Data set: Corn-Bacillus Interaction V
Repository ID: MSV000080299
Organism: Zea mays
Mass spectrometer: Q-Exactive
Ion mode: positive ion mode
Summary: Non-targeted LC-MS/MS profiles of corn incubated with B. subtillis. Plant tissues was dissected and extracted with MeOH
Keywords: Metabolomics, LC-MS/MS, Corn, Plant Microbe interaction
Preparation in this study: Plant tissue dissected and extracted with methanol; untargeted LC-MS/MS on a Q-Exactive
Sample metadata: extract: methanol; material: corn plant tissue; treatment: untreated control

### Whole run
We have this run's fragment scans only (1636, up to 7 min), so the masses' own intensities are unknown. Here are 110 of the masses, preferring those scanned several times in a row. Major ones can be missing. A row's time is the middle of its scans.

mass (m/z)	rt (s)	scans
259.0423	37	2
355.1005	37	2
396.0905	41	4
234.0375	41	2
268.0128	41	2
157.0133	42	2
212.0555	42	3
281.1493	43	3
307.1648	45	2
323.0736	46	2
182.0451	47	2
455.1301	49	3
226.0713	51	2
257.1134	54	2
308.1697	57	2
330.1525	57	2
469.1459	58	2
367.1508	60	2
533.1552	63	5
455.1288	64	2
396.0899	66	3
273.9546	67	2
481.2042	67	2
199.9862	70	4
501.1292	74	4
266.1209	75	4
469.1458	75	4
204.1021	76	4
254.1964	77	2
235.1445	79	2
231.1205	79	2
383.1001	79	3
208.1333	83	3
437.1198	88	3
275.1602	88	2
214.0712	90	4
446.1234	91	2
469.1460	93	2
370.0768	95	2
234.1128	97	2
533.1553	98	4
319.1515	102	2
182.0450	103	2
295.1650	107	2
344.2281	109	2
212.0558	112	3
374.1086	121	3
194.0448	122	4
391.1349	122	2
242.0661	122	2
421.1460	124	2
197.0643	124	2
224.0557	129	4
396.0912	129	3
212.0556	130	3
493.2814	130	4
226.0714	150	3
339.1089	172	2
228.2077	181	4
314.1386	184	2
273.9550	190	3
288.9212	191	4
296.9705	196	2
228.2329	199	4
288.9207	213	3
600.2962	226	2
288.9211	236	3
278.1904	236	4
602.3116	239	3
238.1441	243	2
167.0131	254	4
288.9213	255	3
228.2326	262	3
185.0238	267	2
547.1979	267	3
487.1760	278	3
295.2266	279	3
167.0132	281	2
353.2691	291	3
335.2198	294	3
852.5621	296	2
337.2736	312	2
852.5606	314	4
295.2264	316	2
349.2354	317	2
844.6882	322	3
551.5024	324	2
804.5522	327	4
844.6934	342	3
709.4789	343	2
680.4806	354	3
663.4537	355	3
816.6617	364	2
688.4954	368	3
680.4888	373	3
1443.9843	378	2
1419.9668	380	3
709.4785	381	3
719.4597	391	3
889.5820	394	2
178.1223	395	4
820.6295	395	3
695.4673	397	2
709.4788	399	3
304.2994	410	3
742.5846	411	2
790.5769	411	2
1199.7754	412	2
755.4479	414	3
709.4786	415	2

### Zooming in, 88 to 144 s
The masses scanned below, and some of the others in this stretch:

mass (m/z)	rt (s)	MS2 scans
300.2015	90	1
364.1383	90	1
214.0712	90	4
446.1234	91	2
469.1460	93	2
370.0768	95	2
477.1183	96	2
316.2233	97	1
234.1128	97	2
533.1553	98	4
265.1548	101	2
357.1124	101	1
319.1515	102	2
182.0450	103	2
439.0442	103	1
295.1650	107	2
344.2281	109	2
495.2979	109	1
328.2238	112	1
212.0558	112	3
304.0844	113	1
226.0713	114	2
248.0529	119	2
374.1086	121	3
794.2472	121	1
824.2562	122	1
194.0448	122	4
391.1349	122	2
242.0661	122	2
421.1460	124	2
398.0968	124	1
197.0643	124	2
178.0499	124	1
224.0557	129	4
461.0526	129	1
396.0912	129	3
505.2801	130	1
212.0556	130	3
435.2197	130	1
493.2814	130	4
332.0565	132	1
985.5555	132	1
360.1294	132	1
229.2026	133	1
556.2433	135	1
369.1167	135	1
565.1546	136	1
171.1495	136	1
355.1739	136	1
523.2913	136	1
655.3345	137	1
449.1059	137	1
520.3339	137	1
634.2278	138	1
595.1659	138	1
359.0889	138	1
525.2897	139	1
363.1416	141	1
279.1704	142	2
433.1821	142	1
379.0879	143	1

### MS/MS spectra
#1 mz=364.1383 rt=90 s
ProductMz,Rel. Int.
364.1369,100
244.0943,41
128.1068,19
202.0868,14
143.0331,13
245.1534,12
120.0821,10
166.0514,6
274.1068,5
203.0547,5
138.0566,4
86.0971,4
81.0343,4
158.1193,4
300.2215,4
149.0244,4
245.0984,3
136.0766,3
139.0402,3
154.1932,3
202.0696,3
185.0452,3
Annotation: Best ion formula, uncertain: C16H23NNaO7+.
Fragment ions:
81.0343 C5H5O+
86.0971 C5H12N+
128.1068 C7H14NO+
136.0766 C8H10NO+
143.0331 C6H7O4+
149.0244 C8H5O3+
185.0452 C8H9O5+
202.0696 C6H13NNaO5+
202.0868 C12H12NO2+
203.0547 C8H11O6+
244.0943 C12H15NNaO3+
364.1369 precursor

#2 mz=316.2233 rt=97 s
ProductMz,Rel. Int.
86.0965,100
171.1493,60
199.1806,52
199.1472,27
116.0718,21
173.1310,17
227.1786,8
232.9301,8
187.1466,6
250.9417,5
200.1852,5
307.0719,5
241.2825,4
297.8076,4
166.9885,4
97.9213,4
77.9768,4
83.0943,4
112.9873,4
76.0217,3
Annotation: Best ion formula, uncertain: C15H30N3O4+. The call may need more than this one scan.
Fragment ions:
86.0965 C5H12N+
171.1493 C9H19N2O+
199.1806 C11H23N2O+

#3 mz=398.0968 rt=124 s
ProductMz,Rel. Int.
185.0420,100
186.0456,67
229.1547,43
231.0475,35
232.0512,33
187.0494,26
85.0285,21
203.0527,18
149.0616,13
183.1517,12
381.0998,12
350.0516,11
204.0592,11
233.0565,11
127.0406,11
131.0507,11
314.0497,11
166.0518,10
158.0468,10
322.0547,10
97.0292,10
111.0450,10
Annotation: Small ions: 111.0450 C6H7O2+, 97.0292 C5H5O2+, 85.0285 C4H5O2+.

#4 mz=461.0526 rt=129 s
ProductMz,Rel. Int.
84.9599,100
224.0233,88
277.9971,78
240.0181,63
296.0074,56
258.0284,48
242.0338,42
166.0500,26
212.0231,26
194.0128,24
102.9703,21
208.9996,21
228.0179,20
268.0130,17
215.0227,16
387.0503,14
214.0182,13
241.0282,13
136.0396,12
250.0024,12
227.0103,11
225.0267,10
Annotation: Neutral losses: C2H2O3 to 387.0503.

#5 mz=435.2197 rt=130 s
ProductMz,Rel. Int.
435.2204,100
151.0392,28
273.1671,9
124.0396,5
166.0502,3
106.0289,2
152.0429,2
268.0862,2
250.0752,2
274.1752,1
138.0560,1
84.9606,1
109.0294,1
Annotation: Likely formula C18H36O10 ([M+Na]+, ion C18H36NaO10+). A better scan would help confirm this.
Fragment ions:
151.0392 C8H7O3+
273.1671 C12H26NaO5+
435.2204 precursor

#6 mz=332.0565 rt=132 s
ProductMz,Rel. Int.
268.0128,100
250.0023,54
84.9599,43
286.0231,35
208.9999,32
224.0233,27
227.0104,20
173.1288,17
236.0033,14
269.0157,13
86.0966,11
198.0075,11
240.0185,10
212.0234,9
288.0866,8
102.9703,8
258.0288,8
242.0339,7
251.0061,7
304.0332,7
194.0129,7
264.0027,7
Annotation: Likely metal adduct ion.

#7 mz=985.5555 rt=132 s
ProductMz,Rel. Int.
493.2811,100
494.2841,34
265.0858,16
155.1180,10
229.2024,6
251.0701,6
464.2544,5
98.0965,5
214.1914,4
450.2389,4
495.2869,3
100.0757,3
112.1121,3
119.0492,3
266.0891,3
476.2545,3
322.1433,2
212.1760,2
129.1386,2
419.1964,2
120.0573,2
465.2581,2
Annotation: Best ion formula, uncertain: C56H73N8O8+.
Fragment ions:
98.0965 C6H12N+
155.1180 C8H15N2O+
229.2024 C11H25N4O+
251.0701 C16H11O3+

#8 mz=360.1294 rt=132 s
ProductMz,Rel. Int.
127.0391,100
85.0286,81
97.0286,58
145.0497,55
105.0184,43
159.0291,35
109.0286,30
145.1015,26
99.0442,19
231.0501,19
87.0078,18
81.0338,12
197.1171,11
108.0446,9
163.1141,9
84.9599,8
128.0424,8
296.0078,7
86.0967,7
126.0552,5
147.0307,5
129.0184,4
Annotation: [M+NH4]+ of C15H18O9; probably O=C(O)CC(=O)OCC1OC(Oc2ccccc2)C(O)C(O)C1O or a near isomer.
Fragment ions:
81.0338 C5H5O+
85.0286 C4H5O2+
87.0078 C3H3O3+
97.0286 C5H5O2+
99.0442 C5H7O2+
105.0184 C3H5O4+
109.0286 C6H5O2+
127.0391 C6H7O3+
129.0184 C5H5O4+
145.0497 C6H9O4+
145.1015 C11H13+
159.0291 C6H7O5+
197.1171 C11H17O3+
231.0501 C9H11O7+

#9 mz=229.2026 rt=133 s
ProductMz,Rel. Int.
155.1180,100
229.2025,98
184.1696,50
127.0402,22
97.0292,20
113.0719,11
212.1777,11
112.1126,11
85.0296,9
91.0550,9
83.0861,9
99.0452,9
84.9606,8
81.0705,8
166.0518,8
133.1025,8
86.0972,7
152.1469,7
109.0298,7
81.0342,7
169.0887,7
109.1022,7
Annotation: Likely formula C11H24N4O ([M+H]+, ion C11H25N4O+).
Candidates for C11H24N4O [M+H]+, with the chance of each:
N-(3-aminopropyl)-N'-(3-isocyanatopropyl)butane-1,4-diamine, NCCCNCCCCNCCCN=C=O 15%
NCCCNCCCCN1CCCNC1=O (in silico) 12%
O=C1NCCCNCCCCNCCCN1 (in silico) 3%
other 70%
Fragment ions:
81.0342 C5H5O+
81.0705 C6H9+
83.0861 C6H11+
86.0972 C5H12N+
91.0550 C7H7+
109.1022 C8H13+
112.1126 C7H14N+
113.0719 C5H9N2O+
155.1180 C8H15N2O+ loss of C3H10N2
229.2025 precursor

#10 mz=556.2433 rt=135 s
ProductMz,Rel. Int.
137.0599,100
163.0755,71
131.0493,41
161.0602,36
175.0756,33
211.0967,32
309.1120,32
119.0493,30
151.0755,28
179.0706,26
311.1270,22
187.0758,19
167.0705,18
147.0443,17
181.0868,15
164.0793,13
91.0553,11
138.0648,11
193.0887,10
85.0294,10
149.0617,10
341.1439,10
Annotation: [M+NH4]+ of C26H34O12; a weak lead is COc1cc(C(OC2OC(CO)C(O)C(O)C2O)C(CO)Oc2ccc(C=CCO)cc2OC)ccc1O or something close to it.
Fragment ions:
85.0294 C4H5O2+
91.0553 C7H7+
119.0493 C8H7O+
131.0493 C9H7O+
137.0599 C8H9O2+
147.0443 C9H7O2+
151.0755 C9H11O2+
161.0602 C10H9O2+
163.0755 C10H11O2+
167.0705 C9H11O3+
175.0756 C11H11O2+
179.0706 C10H11O3+
181.0868 C10H13O3+
187.0758 C12H11O2+
193.0887 C14H11N+•
211.0967 C11H15O4+
341.1439 C13H25O10+

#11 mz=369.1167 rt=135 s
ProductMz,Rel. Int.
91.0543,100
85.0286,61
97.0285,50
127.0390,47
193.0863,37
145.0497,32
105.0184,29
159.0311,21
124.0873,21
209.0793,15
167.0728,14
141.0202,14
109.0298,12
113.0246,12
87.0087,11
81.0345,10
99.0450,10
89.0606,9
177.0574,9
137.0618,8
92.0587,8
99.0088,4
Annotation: Likely formula C17H20O9 ([M+H]+, ion C17H21O9+).
Fragment ions:
81.0345 C5H5O+
85.0286 C4H5O2+
87.0087 C3H3O3+
89.0606 C4H9O2+
91.0543 C7H7+
97.0285 C5H5O2+
99.0450 C5H7O2+
105.0184 C3H5O4+
127.0390 C6H7O3+
145.0497 C6H9O4+
193.0863 C11H13O3+

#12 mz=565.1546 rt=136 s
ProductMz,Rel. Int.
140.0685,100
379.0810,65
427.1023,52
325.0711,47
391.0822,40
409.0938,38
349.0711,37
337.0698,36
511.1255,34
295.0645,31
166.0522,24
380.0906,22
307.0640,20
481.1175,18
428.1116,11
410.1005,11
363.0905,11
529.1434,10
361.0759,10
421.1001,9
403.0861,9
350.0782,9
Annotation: Ion formula C26H29O14+; adduct and structure open. A better scan would help confirm this.

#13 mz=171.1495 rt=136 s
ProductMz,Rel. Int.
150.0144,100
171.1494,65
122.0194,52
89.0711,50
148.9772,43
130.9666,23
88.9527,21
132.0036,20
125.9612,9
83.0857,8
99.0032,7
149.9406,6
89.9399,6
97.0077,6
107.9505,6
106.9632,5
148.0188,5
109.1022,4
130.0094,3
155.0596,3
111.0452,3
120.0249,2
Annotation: Best ion formula, uncertain: C9H19N2O+. This ion alone may not settle the call. Some main peaks are unassigned, so the spectrum may be mixed.

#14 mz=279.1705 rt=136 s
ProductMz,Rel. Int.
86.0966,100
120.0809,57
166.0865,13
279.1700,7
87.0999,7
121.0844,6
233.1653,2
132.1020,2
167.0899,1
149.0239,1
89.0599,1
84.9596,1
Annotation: [M+H]+ of C15H22N2O3; a weak lead is H-Leu-Phe-OH, CC(C)CC(N)C(=O)NC(Cc1ccccc1)C(=O)O or something close to it.
Fragment ions:
86.0966 C5H12N+
120.0809 C8H10N+
166.0865 C9H12NO2+
279.1700 precursor

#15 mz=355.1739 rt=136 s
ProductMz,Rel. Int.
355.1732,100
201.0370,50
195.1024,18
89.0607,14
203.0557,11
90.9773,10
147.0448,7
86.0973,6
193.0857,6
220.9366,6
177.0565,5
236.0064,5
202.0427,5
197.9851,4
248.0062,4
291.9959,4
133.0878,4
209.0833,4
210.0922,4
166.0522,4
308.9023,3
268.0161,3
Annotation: Small ions: 89.0607 C4H9O2+, 86.0973 C5H12N+.

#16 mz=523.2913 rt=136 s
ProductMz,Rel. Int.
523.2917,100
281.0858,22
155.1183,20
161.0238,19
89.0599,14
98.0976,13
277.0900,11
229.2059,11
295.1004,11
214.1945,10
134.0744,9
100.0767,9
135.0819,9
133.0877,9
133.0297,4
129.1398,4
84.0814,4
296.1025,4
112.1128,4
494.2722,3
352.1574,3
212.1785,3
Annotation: Best ion formula, uncertain: C29H39N4O5+. A better scan would help confirm this.

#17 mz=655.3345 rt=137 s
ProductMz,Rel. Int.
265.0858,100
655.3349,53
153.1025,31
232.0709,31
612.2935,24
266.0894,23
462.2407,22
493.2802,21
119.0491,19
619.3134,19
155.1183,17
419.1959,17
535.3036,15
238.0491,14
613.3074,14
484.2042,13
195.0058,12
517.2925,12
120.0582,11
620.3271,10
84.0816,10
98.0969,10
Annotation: Best ion formula, uncertain: C34H47N4O9+.
Fragment ions:
84.0816 C5H10N+
98.0969 C6H12N+
119.0491 C8H7O+
153.1025 C8H13N2O+
155.1183 C8H15N2O+
232.0709 C11H10N3O3+
238.0491 C14H8NO3+
265.0858 C17H13O3+
419.1959 C25H27N2O4+
612.2935 C32H42N3O9+ loss of C2H5N
619.3134 C34H43N4O7+ loss of 2 H2O
655.3349 precursor

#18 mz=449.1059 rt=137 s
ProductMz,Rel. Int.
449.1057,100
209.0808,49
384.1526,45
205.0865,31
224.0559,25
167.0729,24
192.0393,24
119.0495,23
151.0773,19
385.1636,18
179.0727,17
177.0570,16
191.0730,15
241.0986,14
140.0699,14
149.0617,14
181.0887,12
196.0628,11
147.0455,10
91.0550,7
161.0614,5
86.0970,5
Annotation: Small ions: 91.0550 C7H7+, 86.0970 C5H12N+.

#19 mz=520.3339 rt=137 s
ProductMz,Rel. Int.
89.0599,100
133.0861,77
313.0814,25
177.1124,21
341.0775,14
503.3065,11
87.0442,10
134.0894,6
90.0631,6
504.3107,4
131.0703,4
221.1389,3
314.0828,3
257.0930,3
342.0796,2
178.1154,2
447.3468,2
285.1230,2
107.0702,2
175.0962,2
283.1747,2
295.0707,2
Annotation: Level 3: C22H46O12 | [M+NH4]+ | undecaethylene glycol or isomer | OCCOCCOCCOCCOCCOCCOCCOCCOCCOCCOCCO.
Fragment ions:
87.0442 C4H7O2+
89.0599 C4H9O2+
131.0703 C6H11O3+
133.0861 C6H13O3+
175.0962 C8H15O4+
177.1124 C8H17O4+
221.1389 C10H21O5+
503.3065 C22H47O12+ loss of NH3

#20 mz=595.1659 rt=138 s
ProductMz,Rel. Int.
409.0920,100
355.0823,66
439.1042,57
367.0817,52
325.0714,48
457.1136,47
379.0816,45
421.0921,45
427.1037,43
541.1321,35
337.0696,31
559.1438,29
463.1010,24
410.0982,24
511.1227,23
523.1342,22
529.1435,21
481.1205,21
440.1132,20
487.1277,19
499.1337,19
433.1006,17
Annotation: Ion formula C27H31O15+; adduct and structure open.
Fragment ions:
325.0714 C18H13O6+
337.0696 C19H13O6+
355.0823 C19H15O7+
367.0817 C20H15O7+
427.1037 C22H19O9+
433.1006 C17H21O13+
440.1132 C23H20O9+•
457.1136 C23H21O10+
463.1010 C25H19O9+
481.1205 C18H25O15+
511.1227 C26H23O11+
541.1321 C27H25O12+ loss of 3 H2O
559.1438 C27H27O13+ loss of 2 H2O

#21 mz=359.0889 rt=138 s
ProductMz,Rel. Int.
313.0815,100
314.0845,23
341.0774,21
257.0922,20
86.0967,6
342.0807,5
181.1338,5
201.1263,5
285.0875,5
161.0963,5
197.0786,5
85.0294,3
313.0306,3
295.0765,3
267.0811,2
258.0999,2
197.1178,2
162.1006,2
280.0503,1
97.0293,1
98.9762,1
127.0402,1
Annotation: Formula candidates: C12H20N2NaO7S+, score 0.54. Top candidate: [M+Na]+ of C12H20N2O7S. Under C12H20N2NaO7S+: peaks explained: 341.0774 C12H18N2NaO6S+, 313.0815 C11H18N2NaO5S+, 285.0875 C10H18N2NaO4S+, 257.0922 C9H18N2NaO3S+, 197.0786 C8H14NaO4+, 181.1338 C10H17N2O+, 161.0963 C11H13O+, 86.0967 C5H12N+. Neutral losses: H2O to 341.0774.

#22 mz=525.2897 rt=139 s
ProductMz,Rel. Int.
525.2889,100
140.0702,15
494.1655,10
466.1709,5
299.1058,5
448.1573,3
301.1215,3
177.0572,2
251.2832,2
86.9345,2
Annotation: Elutes with scan 19, and the two masses fit one molecule, C22H46O12, as [M+NH4]+ there and [M+Na]+ here. So this ion is probably C22H46NaO12+.

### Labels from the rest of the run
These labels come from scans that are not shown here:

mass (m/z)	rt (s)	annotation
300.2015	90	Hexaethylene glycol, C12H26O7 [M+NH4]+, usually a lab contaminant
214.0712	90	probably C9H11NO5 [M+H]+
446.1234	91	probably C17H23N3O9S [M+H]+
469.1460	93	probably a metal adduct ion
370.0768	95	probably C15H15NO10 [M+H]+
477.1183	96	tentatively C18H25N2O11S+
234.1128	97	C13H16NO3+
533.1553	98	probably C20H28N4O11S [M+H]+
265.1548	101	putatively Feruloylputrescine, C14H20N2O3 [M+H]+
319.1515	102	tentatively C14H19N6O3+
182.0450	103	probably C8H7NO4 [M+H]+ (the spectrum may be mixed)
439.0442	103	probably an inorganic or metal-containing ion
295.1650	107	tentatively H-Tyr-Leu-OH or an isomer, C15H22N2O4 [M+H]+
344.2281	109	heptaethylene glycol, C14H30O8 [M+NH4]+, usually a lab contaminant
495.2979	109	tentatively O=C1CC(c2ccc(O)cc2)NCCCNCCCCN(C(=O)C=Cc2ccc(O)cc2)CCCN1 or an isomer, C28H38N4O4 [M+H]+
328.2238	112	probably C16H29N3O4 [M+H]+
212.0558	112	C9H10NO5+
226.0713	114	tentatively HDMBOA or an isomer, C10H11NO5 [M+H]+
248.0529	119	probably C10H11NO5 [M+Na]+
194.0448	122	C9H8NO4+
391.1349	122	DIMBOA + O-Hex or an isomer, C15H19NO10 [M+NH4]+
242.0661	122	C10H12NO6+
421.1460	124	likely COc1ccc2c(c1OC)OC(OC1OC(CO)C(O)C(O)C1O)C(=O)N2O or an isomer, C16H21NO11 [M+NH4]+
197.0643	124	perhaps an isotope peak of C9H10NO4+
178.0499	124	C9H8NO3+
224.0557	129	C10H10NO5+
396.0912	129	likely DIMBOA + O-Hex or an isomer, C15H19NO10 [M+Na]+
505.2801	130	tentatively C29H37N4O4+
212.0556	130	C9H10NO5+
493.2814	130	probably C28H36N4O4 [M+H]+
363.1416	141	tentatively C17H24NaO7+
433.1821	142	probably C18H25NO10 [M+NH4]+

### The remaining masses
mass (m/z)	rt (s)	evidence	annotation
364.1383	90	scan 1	tentatively C16H23NNaO7+
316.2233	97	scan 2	tentatively C15H30N3O4+
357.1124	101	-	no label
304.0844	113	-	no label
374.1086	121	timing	probably [M+H]+ of the molecule that gives 391.1349 (DIMBOA + O-Hex or an isomer)
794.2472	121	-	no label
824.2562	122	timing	probably [2M+NH4]+ of the molecule that gives 421.1460 (C16H21NO11)
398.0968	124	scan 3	no label
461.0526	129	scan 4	no label
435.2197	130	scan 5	probably C18H36O10 [M+Na]+
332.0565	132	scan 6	probably a metal adduct ion
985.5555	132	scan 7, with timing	probably [2M+H]+ of the molecule that gives 493.2814 (C28H36N4O4)
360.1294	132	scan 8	likely O=C(O)CC(=O)OCC1OC(Oc2ccccc2)C(O)C(O)C1O or an isomer, C15H18O9 [M+NH4]+
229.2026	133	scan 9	probably C11H24N4O [M+H]+
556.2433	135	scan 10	tentatively COc1cc(C(OC2OC(CO)C(O)C(O)C2O)C(CO)Oc2ccc(C=CCO)cc2OC)ccc1O or an isomer, C26H34O12 [M+NH4]+
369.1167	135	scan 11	probably C17H20O9 [M+H]+
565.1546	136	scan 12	probably C26H29O14+
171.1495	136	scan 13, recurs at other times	tentatively C9H19N2O+ (the spectrum may be mixed) (perhaps background, or a peak's tail)
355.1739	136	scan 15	no label
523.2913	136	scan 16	tentatively C29H39N4O5+
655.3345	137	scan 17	tentatively C34H47N4O9+
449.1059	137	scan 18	no label
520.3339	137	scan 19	tentatively undecaethylene glycol or an isomer, C22H46O12 [M+NH4]+, usually a lab contaminant
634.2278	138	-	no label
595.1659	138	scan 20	C27H31O15+
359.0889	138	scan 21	no label
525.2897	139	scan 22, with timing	probably [M+Na]+ of the molecule that gives 520.3339 (tentatively undecaethylene glycol or an isomer), usually a lab contaminant
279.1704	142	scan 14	tentatively H-Leu-Phe-OH or an isomer, C15H22N2O3 [M+H]+
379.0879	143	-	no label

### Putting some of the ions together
- At 122 s, 2 masses probably come from one molecule, DIMBOA + O-Hex or an isomer (C15H19NO10): 391.1349 [M+NH4]+ and 374.1086 [M+H]+.
- At 124 s, 2 masses probably come from one molecule, likely COc1ccc2c(c1OC)OC(OC1OC(CO)C(O)C(O)C1O)C(=O)N2O or an isomer (C16H21NO11): 421.1460 [M+NH4]+ and 824.2562 [2M+NH4]+.
- At 130 s, 2 masses probably come from one molecule, C28H36N4O4: 493.2814 [M+H]+ and 985.5555 [2M+H]+.
- At 137 s, 2 masses probably come from one molecule, tentatively undecaethylene glycol or an isomer (C22H46O12), usually a lab contaminant: 520.3339 [M+NH4]+ and 525.2897 [M+Na]+.